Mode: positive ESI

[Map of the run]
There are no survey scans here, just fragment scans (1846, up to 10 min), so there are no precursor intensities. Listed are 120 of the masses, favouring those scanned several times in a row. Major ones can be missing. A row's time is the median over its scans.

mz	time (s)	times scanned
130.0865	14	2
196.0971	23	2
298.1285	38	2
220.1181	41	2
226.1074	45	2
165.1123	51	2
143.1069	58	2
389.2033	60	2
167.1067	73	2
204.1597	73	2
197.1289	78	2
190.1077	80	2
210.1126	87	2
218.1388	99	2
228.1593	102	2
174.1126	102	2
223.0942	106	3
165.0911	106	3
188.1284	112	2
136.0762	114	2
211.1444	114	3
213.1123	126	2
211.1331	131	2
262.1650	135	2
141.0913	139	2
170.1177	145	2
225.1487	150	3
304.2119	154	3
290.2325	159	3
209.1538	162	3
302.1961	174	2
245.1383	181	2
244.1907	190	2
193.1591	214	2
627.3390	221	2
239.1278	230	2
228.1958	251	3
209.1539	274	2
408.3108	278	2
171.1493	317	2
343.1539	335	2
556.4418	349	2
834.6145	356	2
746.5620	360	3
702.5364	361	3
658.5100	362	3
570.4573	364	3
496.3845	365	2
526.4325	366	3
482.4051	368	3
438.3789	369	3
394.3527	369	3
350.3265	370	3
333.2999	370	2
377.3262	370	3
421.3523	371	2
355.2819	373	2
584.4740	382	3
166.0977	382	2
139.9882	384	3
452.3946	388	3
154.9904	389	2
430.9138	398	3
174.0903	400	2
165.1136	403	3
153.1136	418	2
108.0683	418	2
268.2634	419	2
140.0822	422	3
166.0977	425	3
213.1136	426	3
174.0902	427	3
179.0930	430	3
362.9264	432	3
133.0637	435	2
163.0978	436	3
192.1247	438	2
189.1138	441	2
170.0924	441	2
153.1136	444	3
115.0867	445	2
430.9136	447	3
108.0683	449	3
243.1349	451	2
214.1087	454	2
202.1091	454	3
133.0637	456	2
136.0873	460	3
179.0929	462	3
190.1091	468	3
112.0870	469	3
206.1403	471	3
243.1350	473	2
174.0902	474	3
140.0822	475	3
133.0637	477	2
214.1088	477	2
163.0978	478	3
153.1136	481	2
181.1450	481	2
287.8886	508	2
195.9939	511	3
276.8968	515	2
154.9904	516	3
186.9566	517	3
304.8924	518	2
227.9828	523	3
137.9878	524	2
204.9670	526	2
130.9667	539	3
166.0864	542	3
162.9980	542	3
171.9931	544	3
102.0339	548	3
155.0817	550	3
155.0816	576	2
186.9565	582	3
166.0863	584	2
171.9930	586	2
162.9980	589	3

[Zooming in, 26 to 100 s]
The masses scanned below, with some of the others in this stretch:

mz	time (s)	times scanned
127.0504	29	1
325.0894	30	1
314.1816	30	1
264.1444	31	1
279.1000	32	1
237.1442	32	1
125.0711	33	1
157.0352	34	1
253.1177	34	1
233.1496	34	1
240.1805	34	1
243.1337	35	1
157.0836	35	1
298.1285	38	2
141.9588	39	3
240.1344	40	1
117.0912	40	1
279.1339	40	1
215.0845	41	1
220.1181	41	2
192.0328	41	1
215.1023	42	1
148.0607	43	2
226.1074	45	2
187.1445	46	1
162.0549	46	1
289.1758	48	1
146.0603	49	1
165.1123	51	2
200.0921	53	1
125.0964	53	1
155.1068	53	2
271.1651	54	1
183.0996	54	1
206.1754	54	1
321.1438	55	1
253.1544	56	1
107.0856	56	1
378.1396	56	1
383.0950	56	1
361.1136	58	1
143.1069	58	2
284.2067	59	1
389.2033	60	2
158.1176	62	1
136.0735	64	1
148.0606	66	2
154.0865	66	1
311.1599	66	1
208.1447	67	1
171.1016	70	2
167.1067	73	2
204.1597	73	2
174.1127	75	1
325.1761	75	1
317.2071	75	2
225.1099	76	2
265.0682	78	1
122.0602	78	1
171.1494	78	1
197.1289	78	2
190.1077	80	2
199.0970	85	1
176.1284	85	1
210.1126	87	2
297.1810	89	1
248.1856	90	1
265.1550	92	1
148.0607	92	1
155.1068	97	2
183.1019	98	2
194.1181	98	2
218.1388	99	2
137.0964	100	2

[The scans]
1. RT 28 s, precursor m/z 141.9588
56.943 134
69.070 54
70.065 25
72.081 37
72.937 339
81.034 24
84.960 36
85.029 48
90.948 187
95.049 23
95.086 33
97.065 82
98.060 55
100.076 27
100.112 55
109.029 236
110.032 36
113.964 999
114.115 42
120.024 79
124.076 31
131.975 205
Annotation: Likely inorganic or metal-containing ion.

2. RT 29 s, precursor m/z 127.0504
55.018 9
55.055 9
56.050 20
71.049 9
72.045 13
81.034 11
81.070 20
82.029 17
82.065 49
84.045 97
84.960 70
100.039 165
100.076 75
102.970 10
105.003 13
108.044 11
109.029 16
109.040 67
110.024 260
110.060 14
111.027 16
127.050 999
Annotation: Likely Thymine, Cc1cnc(O)nc1O (C5H6N2O2, [M+H]+).
Possible structures for C5H6N2O2 [M+H]+ (probability): Thymine, Cc1cnc(O)nc1O: 0.84 | other: 0.16
Annotated peaks: 56.050: C3H6N+ (C2HNO2 lost) | 72.045: C3H6NO+ (C2HNO lost) | 82.029: C4H4NO+ (CH3NO lost) | 84.045: C4H6NO+ (HNCO lost) | 100.039: C4H6NO2+ (HCN lost) | 109.040: C5H5N2O+ (H2O lost) | 110.024: C5H4NO2+ (NH3 lost) | 127.050: C5H7N2O2+ (precursor)

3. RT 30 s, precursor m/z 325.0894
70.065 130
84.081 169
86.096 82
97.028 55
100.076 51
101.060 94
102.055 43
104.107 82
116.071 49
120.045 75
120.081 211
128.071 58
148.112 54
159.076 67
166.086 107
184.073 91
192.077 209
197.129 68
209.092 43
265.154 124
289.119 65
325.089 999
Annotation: By mass alone: 159.076 C6H11N2O3+, 128.071 C6H10NO2+, 120.081 C8H10N+, 116.071 C5H10NO2+, 104.107 C5H14NO+, 102.055 C4H8NO2+, 101.060 C5H9O2+, 100.076 C5H10NO+, 97.028 C5H5O2+, 86.096 C5H12N+, 84.081 C5H10N+, 70.065 C4H8N+. Often a marker: 120.081 (phenylalanine immonium), 104.107 (choline), 84.081 (lysine or pipecolate immonium); isomers are possible. Tentative formulas, best first: C11H13N6O6+, score 0.10. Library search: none.

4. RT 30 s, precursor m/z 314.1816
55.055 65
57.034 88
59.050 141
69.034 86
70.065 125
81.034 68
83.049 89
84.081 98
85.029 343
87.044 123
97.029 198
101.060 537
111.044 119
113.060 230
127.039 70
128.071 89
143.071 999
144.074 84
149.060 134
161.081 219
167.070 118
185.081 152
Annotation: Ion C12H28NO8+, likely [M+NH4]+ of C12H24O8; structure open.
Annotated peaks: 55.055: C4H7+ | 57.034: C3H5O+ | 59.050: C3H7O+ | 69.034: C4H5O+ | 81.034: C5H5O+ | 83.049: C5H7O+ | 85.029: C4H5O2+ | 87.044: C4H7O2+ | 97.029: C5H5O2+ | 101.060: C5H9O2+ | 111.044: C6H7O2+ | 113.060: C6H9O2+ | 127.039: C6H7O3+ | 143.071: C7H11O3+ | 149.060: C9H9O2+ | 161.081: C7H13O4+ | 167.070: C9H11O3+ | 185.081: C9H13O4+

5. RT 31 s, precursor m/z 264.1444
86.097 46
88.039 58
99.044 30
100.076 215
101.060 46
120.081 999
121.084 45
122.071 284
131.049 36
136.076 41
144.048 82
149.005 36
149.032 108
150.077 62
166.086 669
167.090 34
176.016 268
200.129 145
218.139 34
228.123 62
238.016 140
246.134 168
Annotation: Ion C11H22NO6+, likely [M+H]+ of C11H21NO6; structure open. Likely class: Carboxylic acids and derivatives.
Annotated peaks: 86.097: C5H12N+ (C6H10O6 lost) | 88.039: C3H6NO2+ (C8H16O4 lost) | 100.076: C5H10NO+ (C6H12O5 lost) | 101.060: C5H9O2+ (C6H13NO4 lost) | 120.081: C8H10N+ | 136.076: C8H10NO+ | 166.086: C9H12NO2+ | 200.129: C10H18NO3+ (CH2O2 + H2O lost) | 228.123: C11H18NO4+ (2 H2O lost) | 246.134: C11H20NO5+ (H2O lost)

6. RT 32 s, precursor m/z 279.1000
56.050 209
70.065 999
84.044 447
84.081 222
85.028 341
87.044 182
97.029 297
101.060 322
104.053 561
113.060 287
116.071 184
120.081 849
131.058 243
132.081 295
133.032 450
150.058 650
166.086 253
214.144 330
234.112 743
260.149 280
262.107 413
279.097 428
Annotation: Likely gamma-Glutamylmethionine, CSCCC(NC(=O)CCC(N)C(=O)O)C(=O)O or a close isomer (C10H18N2O5S, [M+H]+). Likely class: Carboxylic acids and derivatives.
Possible structures for C10H18N2O5S [M+H]+ (probability): gamma-Glutamylmethionine, CSCCC(NC(=O)CCC(N)C(=O)O)C(=O)O: 0.26 | other: 0.74
Annotated peaks: 56.050: C3H6N+ | 70.065: C4H8N+ | 84.044: C4H6NO+ (C6H13NO4S lost) | 84.081: C5H10N+ (C5H9NO5S lost) | 85.028: C4H5O2+ (C6H14N2O3S lost) | 87.044: C4H7O2+ (C6H12N2O3S lost) | 97.029: C5H5O2+ (C5H14N2O3S lost) | 101.060: C5H9O2+ (C5H10N2O3S lost) | 104.053: C4H10NS+ (C6H9NO5 lost) | 113.060: C6H9O2+ (C4H10N2O3S lost) | 116.071: C5H10NO2+ (C5H9NO3S lost) | 120.081: C8H10N+ | 132.081: C9H10N+ | 133.032: C5H9O2S+ (C5H10N2O3 lost) | 150.058: C5H12NO2S+ (C5H7NO3 lost) | 166.086: C9H12NO2+

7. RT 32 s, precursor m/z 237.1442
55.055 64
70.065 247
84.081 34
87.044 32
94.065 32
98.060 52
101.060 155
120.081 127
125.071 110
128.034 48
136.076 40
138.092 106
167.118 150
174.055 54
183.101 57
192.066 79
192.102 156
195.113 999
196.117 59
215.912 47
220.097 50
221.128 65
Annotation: By mass alone: 101.060 C5H9O2+, 70.065 C4H8N+, 55.055 C4H7+. Often a marker: 70.065 (proline immonium); isomers are possible. No formula scored well. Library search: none.

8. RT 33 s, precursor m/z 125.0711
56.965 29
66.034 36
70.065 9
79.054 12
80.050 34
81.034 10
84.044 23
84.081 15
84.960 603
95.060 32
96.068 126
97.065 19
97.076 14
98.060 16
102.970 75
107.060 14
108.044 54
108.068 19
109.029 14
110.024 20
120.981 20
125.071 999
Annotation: Ion C6H9N2O+, likely [M+H]+ of C6H8N2O; structure open.

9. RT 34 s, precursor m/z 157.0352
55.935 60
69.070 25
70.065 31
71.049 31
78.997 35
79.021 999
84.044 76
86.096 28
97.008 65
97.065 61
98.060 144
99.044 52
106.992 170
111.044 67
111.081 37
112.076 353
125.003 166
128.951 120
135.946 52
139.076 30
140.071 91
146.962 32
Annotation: Tentative composition C4H13O2S2+.
Annotated peaks: 79.021: C2H7OS+ (C2H6OS lost)

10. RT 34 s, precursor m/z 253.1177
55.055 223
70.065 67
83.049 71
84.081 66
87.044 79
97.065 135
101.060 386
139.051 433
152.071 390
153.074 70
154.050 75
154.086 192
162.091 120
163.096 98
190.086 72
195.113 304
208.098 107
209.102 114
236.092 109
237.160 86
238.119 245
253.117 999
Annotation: Ion C12H17N2O4+, likely [M+H]+ of C12H16N2O4; structure open.
Annotated peaks: 55.055: C4H7+ (C8H10N2O4 lost) | 70.065: C4H8N+ (C8H9NO4 lost) | 83.049: C5H7O+ (C7H10N2O3 lost) | 84.081: C5H10N+ (C7H7NO4 lost) | 87.044: C4H7O2+ (C8H10N2O2 lost) | 97.065: C6H9O+ (C6H8N2O3 lost) | 101.060: C5H9O2+ (C7H8N2O2 lost) | 139.051: C6H7N2O2+ (C6H10O2 lost) | 152.071: C8H10NO2+ (C4H7NO2 lost) | 154.050: C7H8NO3+ (C5H9NO lost) | 154.086: C8H12NO2+ (C4H5NO2 lost) | 162.091: C10H12NO+ (C2H5NO3 lost) | 190.086: C11H12NO2+ (CH5NO2 lost) | 195.113: C10H15N2O2+ (C2H2O2 lost) | 208.098: C11H14NO3+ (CH3NO lost) | 236.092: C12H14NO4+ (NH3 lost) | 253.117: C12H17N2O4+ (precursor)

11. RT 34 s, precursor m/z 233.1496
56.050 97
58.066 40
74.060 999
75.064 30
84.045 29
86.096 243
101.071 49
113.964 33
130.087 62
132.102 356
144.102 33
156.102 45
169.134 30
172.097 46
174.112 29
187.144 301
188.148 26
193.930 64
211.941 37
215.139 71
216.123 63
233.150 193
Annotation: Ion C10H21N2O4+, likely [M+H]+ of C10H20N2O4; structure open. Likely class: Carboxylic acids and derivatives.
Annotated peaks: 56.050: C3H6N+ (C7H15NO4 lost) | 58.066: C3H8N+ (C7H13NO4 lost) | 74.060: C3H8NO+ (C7H13NO3 lost) | 86.096: C5H12N+ (C5H9NO4 lost) | 101.071: C4H9N2O+ (C6H12O3 lost) | 130.087: C6H12NO2+ (C4H9NO2 lost) | 132.102: C6H14NO2+ (C4H7NO2 lost) | 156.102: C8H14NO2+ (C2H7NO2 lost) | 172.097: C8H14NO3+ (C2H7NO lost) | 187.144: C9H19N2O2+ (CH2O2 lost) | 215.139: C10H19N2O3+ (H2O lost) | 216.123: C10H18NO4+ (NH3 lost) | 233.150: C10H21N2O4+ (precursor)

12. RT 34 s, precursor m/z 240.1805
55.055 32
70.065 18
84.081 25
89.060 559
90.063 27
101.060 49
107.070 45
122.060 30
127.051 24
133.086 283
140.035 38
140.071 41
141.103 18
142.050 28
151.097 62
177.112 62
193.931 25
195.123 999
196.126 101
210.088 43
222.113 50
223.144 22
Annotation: Likely 3,6,9,12-Tetraoxatetradecan-1-ol, CCOCCOCCOCCOCCO (C10H22O5, [M+NH4]+). Likely class: Organooxygen compounds.
Possible structures for C10H22O5 [M+NH4]+ (probability): 3,6,9,12-Tetraoxatetradecan-1-ol, CCOCCOCCOCCOCCO: 0.71 | other: 0.29
Annotated peaks: 89.060: C4H9O2+ | 101.060: C5H9O2+ | 107.070: C4H11O3+ from *OCCOCCO | 151.097: C6H15O4+ from *OCCOCCOCCO | 177.112: C8H17O4+ | 195.123: C8H19O5+ (C2H7N lost)

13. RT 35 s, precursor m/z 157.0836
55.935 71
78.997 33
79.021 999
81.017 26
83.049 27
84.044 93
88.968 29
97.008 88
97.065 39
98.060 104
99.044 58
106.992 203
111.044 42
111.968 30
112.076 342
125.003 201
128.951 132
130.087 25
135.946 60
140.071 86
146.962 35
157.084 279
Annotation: Tentative composition C6H14NaO3+. This scan alone may not settle the call. Much of the strong signal is not assigned to this ion.

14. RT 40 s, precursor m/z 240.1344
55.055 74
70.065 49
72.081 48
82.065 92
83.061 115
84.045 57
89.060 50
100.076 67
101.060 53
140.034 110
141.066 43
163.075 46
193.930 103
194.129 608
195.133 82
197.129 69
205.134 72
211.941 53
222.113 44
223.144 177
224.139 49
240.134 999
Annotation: Ion C11H18N3O3+, likely [M+H]+ of C11H17N3O3; structure open. Likely class: Carboxylic acids and derivatives.
Annotated peaks: 55.055: C4H7+ (C7H11N3O3 lost) | 70.065: C4H8N+ (C7H10N2O3 lost) | 72.081: C4H10N+ (C7H8N2O3 lost) | 82.065: C5H8N+ (C6H10N2O3 lost) | 83.061: C4H7N2+ (C7H11NO3 lost) | 84.045: C4H6NO+ (C7H12N2O2 lost) | 100.076: C5H10NO+ (C6H8N2O2 lost) | 101.060: C5H9O2+ (C6H9N3O lost) | 140.034: C6H6NO3+ (C5H12N2 lost) | 141.066: C6H9N2O2+ (C5H9NO lost) | 163.075: C10H11O2+ (CH7N3O lost) | 194.129: C10H16N3O+ (CH2O2 lost) | 197.129: C10H17N2O2+ (HNCO lost) | 240.134: C11H18N3O3+ (precursor)

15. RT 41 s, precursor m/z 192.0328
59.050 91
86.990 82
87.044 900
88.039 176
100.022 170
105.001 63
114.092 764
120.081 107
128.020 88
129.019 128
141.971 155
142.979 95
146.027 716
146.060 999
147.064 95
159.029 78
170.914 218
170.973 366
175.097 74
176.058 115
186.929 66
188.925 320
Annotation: Ion C6H10NO4S+, likely [M+H]+ of C6H9NO4S; structure open.

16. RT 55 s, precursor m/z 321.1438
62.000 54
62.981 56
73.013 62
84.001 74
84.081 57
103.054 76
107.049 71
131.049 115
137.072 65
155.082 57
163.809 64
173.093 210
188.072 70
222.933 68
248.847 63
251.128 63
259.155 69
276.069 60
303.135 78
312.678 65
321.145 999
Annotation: Ion C16H21N2O5+, likely [M+H]+ of C16H20N2O5; structure open. This scan alone may not settle the call.
Possible structures for C16H20N2O5 [M+H]+ (probability): O=C(O)CCCC(NCCc1c[nH]c2ccc(O)cc12)C(=O)O (in silico): 0.11 | other: 0.89
Annotated peaks: 84.081: C5H10N+ | 103.054: C8H7+ | 107.049: C7H7O+ | 131.049: C9H7O+ (C7H14N2O4 lost) | 137.072: C7H9N2O+ (C9H12O4 lost) | 155.082: C7H11N2O2+ (C9H10O3 lost) | 173.093: C7H13N2O3+ (C9H8O2 lost) | 188.072: C11H10NO2+ (C5H11NO3 lost) | 251.128: C14H19O4+ (C2H2N2O lost) | 303.135: C16H19N2O4+ (H2O lost) | 321.145: C16H21N2O5+ (precursor)

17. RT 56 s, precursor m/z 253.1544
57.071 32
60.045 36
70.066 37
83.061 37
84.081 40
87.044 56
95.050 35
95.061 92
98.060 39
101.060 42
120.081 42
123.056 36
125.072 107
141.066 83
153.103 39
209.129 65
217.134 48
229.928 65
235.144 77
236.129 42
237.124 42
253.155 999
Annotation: Tentative composition C13H21N2O3+.
Annotated peaks: 57.071: C4H9+ (C9H12N2O3 lost) | 60.045: C2H6NO+ (C11H15NO2 lost) | 70.066: C4H8N+ (C9H13NO3 lost) | 83.061: C4H7N2+ (C9H14O3 lost) | 84.081: C5H10N+ (C8H11NO3 lost) | 87.044: C4H7O2+ (C9H14N2O lost) | 95.050: C6H7O+ (C7H14N2O2 lost) | 95.061: C5H7N2+ (C8H14O3 lost) | 98.060: C5H8NO+ (C8H13NO2 lost) | 101.060: C5H9O2+ (C8H12N2O lost) | 120.081: C8H10N+ (C5H11NO3 lost) | 123.056: C6H7N2O+ (C7H14O2 lost) | 125.072: C6H9N2O+ (C7H12O2 lost) | 141.066: C6H9N2O2+ (C7H12O lost) | 153.103: C8H13N2O+ (C5H8O2 lost) | 209.129: C11H17N2O2+ (C2H4O lost) | 217.134: C13H17N2O+ (2 H2O lost) | 235.144: C13H19N2O2+ (H2O lost) | 236.129: C13H18NO3+ (NH3 lost) | 237.124: C12H17N2O3+ (CH4 lost) | 253.155: C13H21N2O3+ (precursor)

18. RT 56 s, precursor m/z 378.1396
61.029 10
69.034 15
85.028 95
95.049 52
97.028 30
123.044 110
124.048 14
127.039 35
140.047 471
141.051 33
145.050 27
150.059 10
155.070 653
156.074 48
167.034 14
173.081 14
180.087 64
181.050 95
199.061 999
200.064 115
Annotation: Glucosyringic acid, COc1cc(C(=O)O)cc(OC)c1OC1OC(CO)C(O)C(O)C1O or a close isomer (C15H20O10, [M+NH4]+). Likely class: Tannins.
Possible structures for C15H20O10 [M+NH4]+ (probability): Glucosyringic acid, COc1cc(C(=O)O)cc(OC)c1OC1OC(CO)C(O)C(O)C1O: 0.40 | Benzoic acid + 1O, 2MeO, O-Hex, COc1cc(C(=O)OC2OC(CO)C(O)C(O)C2O)cc(OC)c1O: 0.12 | other: 0.48
Annotated peaks: 85.028: C4H5O2+ | 95.049: C6H7O+ | 123.044: C7H7O2+ | 140.047: C7H8O3+• | 155.070: C8H11O3+ | 180.087: C6H14NO5+ (C9H10O5 lost) | 181.050: C9H9O4+ (C6H15NO6 lost) | 199.061: C9H11O5+ (C6H13NO5 lost)

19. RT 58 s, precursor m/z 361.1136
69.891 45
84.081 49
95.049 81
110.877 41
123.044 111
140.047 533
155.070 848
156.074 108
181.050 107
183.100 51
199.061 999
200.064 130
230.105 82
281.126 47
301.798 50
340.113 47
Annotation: Comes out with scan 18, and together they fit one molecule, C15H20O10, as [M+NH4]+ there and [M+H]+ here. That would make the ion C15H21O10+.
Possible structures for C15H20O10 [M+H]+ (probability): Benzoic acid + 1O, 2MeO, O-Hex, COc1cc(C(=O)OC2OC(CO)C(O)C(O)C2O)cc(OC)c1O: 0.29 | Glucosyringic acid, COc1cc(C(=O)O)cc(OC)c1OC1OC(CO)C(O)C(O)C1O: 0.13 | other: 0.58
Annotated peaks: 95.049: C6H7O+ | 123.044: C7H7O2+ | 140.047: C7H8O3+• | 155.070: C8H11O3+ | 181.050: C9H9O4+ (C6H12O6 lost) | 199.061: C9H11O5+ (C6H10O5 lost)

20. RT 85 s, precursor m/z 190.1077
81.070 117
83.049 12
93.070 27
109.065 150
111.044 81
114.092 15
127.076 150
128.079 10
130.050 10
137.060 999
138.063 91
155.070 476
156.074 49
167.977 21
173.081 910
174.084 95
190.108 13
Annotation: Ion formula C8H16NO4+; adduct and structure open.
Annotated peaks: 81.070: C6H9+ (C2H7NO4 lost) | 109.065: C7H9O+ | 111.044: C6H7O2+ | 127.076: C7H11O2+ (CH5NO2 lost) | 137.060: C8H9O2+ (2 H2O + NH3 lost) | 155.070: C8H11O3+ (H2O + NH3 lost) | 173.081: C8H13O4+ (NH3 lost) | 190.108: C8H16NO4+ (precursor)

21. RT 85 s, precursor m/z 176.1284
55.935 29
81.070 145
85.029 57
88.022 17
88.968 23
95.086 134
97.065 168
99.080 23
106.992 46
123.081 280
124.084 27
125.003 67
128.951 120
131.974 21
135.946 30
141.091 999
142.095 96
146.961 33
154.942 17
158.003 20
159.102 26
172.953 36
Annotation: Ion C8H18NO3+, likely [M+NH4]+ of C8H14O3; structure open.
Possible structures for C8H14O3 [M+NH4]+ (probability): 5-ethyl-5-[(1R)-1-hydroxyethyl]oxolan-2-one, CCC1(C(C)O)CCC(=O)O1: 0.05 | 4-ethyl-5-oxohexanoic acid, CCC(CCC(=O)O)C(C)=O: 0.05 | 6-(1-hydroxyethyl)-5-methyloxan-2-one, CC(O)C1OC(=O)CCC1C: 0.04 | other: 0.86
Annotated peaks: 81.070: C6H9+ | 85.029: C4H5O2+ | 95.086: C7H11+ | 97.065: C6H9O+ | 123.081: C8H11O+ (2 H2O + NH3 lost) | 141.091: C8H13O2+ (H2O + NH3 lost)

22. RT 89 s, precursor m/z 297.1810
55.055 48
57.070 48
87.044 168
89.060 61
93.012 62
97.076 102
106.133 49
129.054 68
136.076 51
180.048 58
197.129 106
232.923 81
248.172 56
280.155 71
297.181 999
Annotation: Tentative composition C15H25N2O4+.
Possible structures for C15H21NO4 [M+NH4]+ (probability): 2-[N-(2-acetyloxyethyl)-3-methylanilino]ethyl acetate, CC(=O)OCCN(CCOC(C)=O)c1cccc(C)c1: 0.11 | other: 0.89
Annotated peaks: 55.055: C4H7+ | 57.070: C4H9+ | 87.044: C4H7O2+ | 97.076: C5H9N2+ | 129.054: C6H9O3+ (C9H16N2O lost) | 136.076: C8H10NO+ (C7H15NO3 lost) | 197.129: C10H17N2O2+ (C5H8O2 lost) | 280.155: C15H22NO4+ (NH3 lost) | 297.181: C15H25N2O4+ (precursor)

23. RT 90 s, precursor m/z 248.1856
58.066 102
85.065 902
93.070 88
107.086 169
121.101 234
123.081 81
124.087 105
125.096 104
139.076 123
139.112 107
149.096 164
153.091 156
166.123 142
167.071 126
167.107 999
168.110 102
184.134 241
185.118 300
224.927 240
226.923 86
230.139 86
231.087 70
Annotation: Ion formula C12H26NO4+; adduct and structure open.
Annotated peaks: 85.065: C5H9O+ (C7H17NO3 lost) | 93.070: C7H9+ | 107.086: C8H11+ | 121.101: C9H13+ | 123.081: C8H11O+ | 125.096: C8H13O+ | 139.112: C9H15O+ | 149.096: C10H13O+ | 153.091: C9H13O2+ | 166.123: C10H16NO+ | 167.107: C10H15O2+ | 184.134: C10H18NO2+ | 185.118: C10H17O3+

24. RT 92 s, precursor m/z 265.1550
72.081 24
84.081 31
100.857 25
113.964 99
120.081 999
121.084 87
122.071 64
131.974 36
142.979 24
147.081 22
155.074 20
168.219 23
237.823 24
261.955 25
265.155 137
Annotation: Ion C14H21N2O3+, likely [M+H]+ of C14H20N2O3; structure open. Likely class: Carboxylic acids and derivatives.
Possible structures for C14H20N2O3 [M+H]+ (probability): Phenylalanylvaline, CC(C)C(NC(=O)C(N)Cc1ccccc1)C(=O)O: 0.09 | CC(C)C(NC(=O)CNCc1ccccc1)C(=O)O: 0.05 | other: 0.86
Annotated peaks: 120.081: C8H10N+ (C6H11NO3 lost) | 265.155: C14H21N2O3+ (precursor)

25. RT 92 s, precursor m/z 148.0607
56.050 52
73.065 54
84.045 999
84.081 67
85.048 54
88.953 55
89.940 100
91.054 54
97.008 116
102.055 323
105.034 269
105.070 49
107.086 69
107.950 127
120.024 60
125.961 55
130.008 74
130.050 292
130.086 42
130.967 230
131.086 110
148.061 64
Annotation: [M+H]+ of C5H9NO4: glutamic acid, NC(CCC(=O)O)C(=O)O. Likely class: Carboxylic acids and derivatives.
Possible structures for C5H9NO4 [M+H]+ (probability): glutamic acid, NC(CCC(=O)O)C(=O)O: 0.91 | other: 0.09
Annotated peaks: 56.050: C3H6N+ (C2H4O4 lost) | 73.065: C4H9O+ (CHNO3 lost) | 84.045: C4H6NO+ (CH2O2 + H2O lost) | 102.055: C4H8NO2+ (CH2O2 lost) | 130.050: C5H8NO3+ (H2O lost) | 148.061: C5H10NO4+ (precursor)

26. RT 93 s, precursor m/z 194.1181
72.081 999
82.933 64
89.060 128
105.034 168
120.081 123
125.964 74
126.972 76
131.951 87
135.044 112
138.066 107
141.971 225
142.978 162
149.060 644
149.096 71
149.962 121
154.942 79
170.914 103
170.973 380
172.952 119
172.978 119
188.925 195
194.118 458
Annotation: Ion C11H16NO2+, likely [M+H]+ of C11H15NO2; structure open. Likely class: Benzene and substituted derivatives.
Possible structures for C11H15NO2 [M+H]+ (probability): 2-(Dimethylamino)ethyl benzoate, CN(C)CCOC(=O)c1ccccc1: 0.40 | other: 0.60
Annotated peaks: 72.081: C4H10N+ (C7H6O2 lost) | 105.034: C7H5O+ (C4H11NO lost) | 120.081: C8H10N+ (C3H6O2 lost) | 135.044: C8H7O2+ (C3H9N lost) | 149.060: C9H9O2+ (C2H7N lost) | 149.096: C10H13O+ (CH3NO lost) | 194.118: C11H16NO2+ (precursor)

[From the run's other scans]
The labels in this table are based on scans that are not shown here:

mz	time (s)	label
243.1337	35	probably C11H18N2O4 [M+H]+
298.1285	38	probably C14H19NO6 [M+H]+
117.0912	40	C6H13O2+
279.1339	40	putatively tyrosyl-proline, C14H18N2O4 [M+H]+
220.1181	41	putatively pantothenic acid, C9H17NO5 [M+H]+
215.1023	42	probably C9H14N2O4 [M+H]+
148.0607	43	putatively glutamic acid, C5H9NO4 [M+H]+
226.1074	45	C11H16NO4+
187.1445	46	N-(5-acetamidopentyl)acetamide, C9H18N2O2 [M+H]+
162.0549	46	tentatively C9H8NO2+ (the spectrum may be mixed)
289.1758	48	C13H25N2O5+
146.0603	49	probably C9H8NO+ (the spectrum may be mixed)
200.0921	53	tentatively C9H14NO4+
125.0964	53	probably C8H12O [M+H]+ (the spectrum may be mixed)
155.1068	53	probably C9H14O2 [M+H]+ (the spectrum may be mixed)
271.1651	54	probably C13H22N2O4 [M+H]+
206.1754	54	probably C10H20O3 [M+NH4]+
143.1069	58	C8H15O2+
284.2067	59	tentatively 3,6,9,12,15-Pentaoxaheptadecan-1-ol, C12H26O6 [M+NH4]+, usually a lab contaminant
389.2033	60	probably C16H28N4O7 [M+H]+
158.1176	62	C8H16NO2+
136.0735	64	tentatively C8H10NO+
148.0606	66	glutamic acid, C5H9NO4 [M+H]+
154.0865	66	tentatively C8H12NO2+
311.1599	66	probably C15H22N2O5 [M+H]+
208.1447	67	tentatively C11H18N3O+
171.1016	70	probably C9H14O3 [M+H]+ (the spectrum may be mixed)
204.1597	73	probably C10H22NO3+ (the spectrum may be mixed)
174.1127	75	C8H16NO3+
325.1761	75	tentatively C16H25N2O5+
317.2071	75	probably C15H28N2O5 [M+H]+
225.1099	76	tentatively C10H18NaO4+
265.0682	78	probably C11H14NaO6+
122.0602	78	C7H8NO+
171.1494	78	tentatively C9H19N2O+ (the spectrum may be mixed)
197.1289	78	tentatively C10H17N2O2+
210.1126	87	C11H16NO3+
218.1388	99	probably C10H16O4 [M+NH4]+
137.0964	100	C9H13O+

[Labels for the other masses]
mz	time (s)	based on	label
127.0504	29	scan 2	likely Thymine, C5H6N2O2 [M+H]+
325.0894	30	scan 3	unknown
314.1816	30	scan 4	probably C12H24O8 [M+NH4]+
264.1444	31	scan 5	probably C11H21NO6 [M+H]+
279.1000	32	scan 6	likely gamma-Glutamylmethionine or an isomer, C10H18N2O5S [M+H]+
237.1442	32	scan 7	unknown
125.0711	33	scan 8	probably C6H8N2O [M+H]+
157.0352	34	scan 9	tentatively C4H13O2S2+
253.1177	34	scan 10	probably C12H16N2O4 [M+H]+
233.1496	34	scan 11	probably C10H20N2O4 [M+H]+
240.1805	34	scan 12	likely 3,6,9,12-Tetraoxatetradecan-1-ol, C10H22O5 [M+NH4]+, usually a lab contaminant
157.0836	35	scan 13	tentatively C6H14NaO3+ (the spectrum may be mixed)
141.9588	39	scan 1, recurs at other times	probably an inorganic or metal-containing ion (perhaps background, or a peak's tail)
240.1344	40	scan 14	probably C11H17N3O3 [M+H]+
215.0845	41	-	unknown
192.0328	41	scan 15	probably C6H9NO4S [M+H]+
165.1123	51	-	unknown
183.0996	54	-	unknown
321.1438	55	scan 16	probably C16H20N2O5 [M+H]+
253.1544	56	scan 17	tentatively C13H21N2O3+
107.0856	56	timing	probably [M+H-H2O]+ of the molecule that gives 125.0964 (C8H12O)
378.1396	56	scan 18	Glucosyringic acid or an isomer, C15H20O10 [M+NH4]+
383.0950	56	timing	probably [M+Na]+ of the molecule that gives 378.1396 (Glucosyringic acid or an isomer)
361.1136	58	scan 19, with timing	probably [M+H]+ of the molecule that gives 378.1396 (Glucosyringic acid or an isomer)
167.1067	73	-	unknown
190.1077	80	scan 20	C8H16NO4+
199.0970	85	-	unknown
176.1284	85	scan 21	probably C8H14O3 [M+NH4]+
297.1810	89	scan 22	tentatively C15H25N2O4+
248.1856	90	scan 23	C12H26NO4+
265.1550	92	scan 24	probably C14H20N2O3 [M+H]+
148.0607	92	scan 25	glutamic acid, C5H9NO4 [M+H]+
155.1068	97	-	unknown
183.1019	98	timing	probably [M+H-H2O]+ of the molecule that gives 218.1388 (C10H16O4)
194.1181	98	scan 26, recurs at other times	probably C11H15NO2 [M+H]+ (perhaps background, or a peak's tail)

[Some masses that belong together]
- At 53 s, 2 masses probably come from one molecule, C8H12O: 125.0964 [M+H]+ and 107.0856 [M+H-H2O]+.
- At 56 s, 3 masses probably come from one molecule, Glucosyringic acid or an isomer (C15H20O10): 378.1396 [M+NH4]+, 361.1136 [M+H]+ and 383.0950 [M+Na]+.
- At 99 s, 2 masses probably come from one molecule, C10H16O4: 218.1388 [M+NH4]+ and 183.1019 [M+H-H2O]+.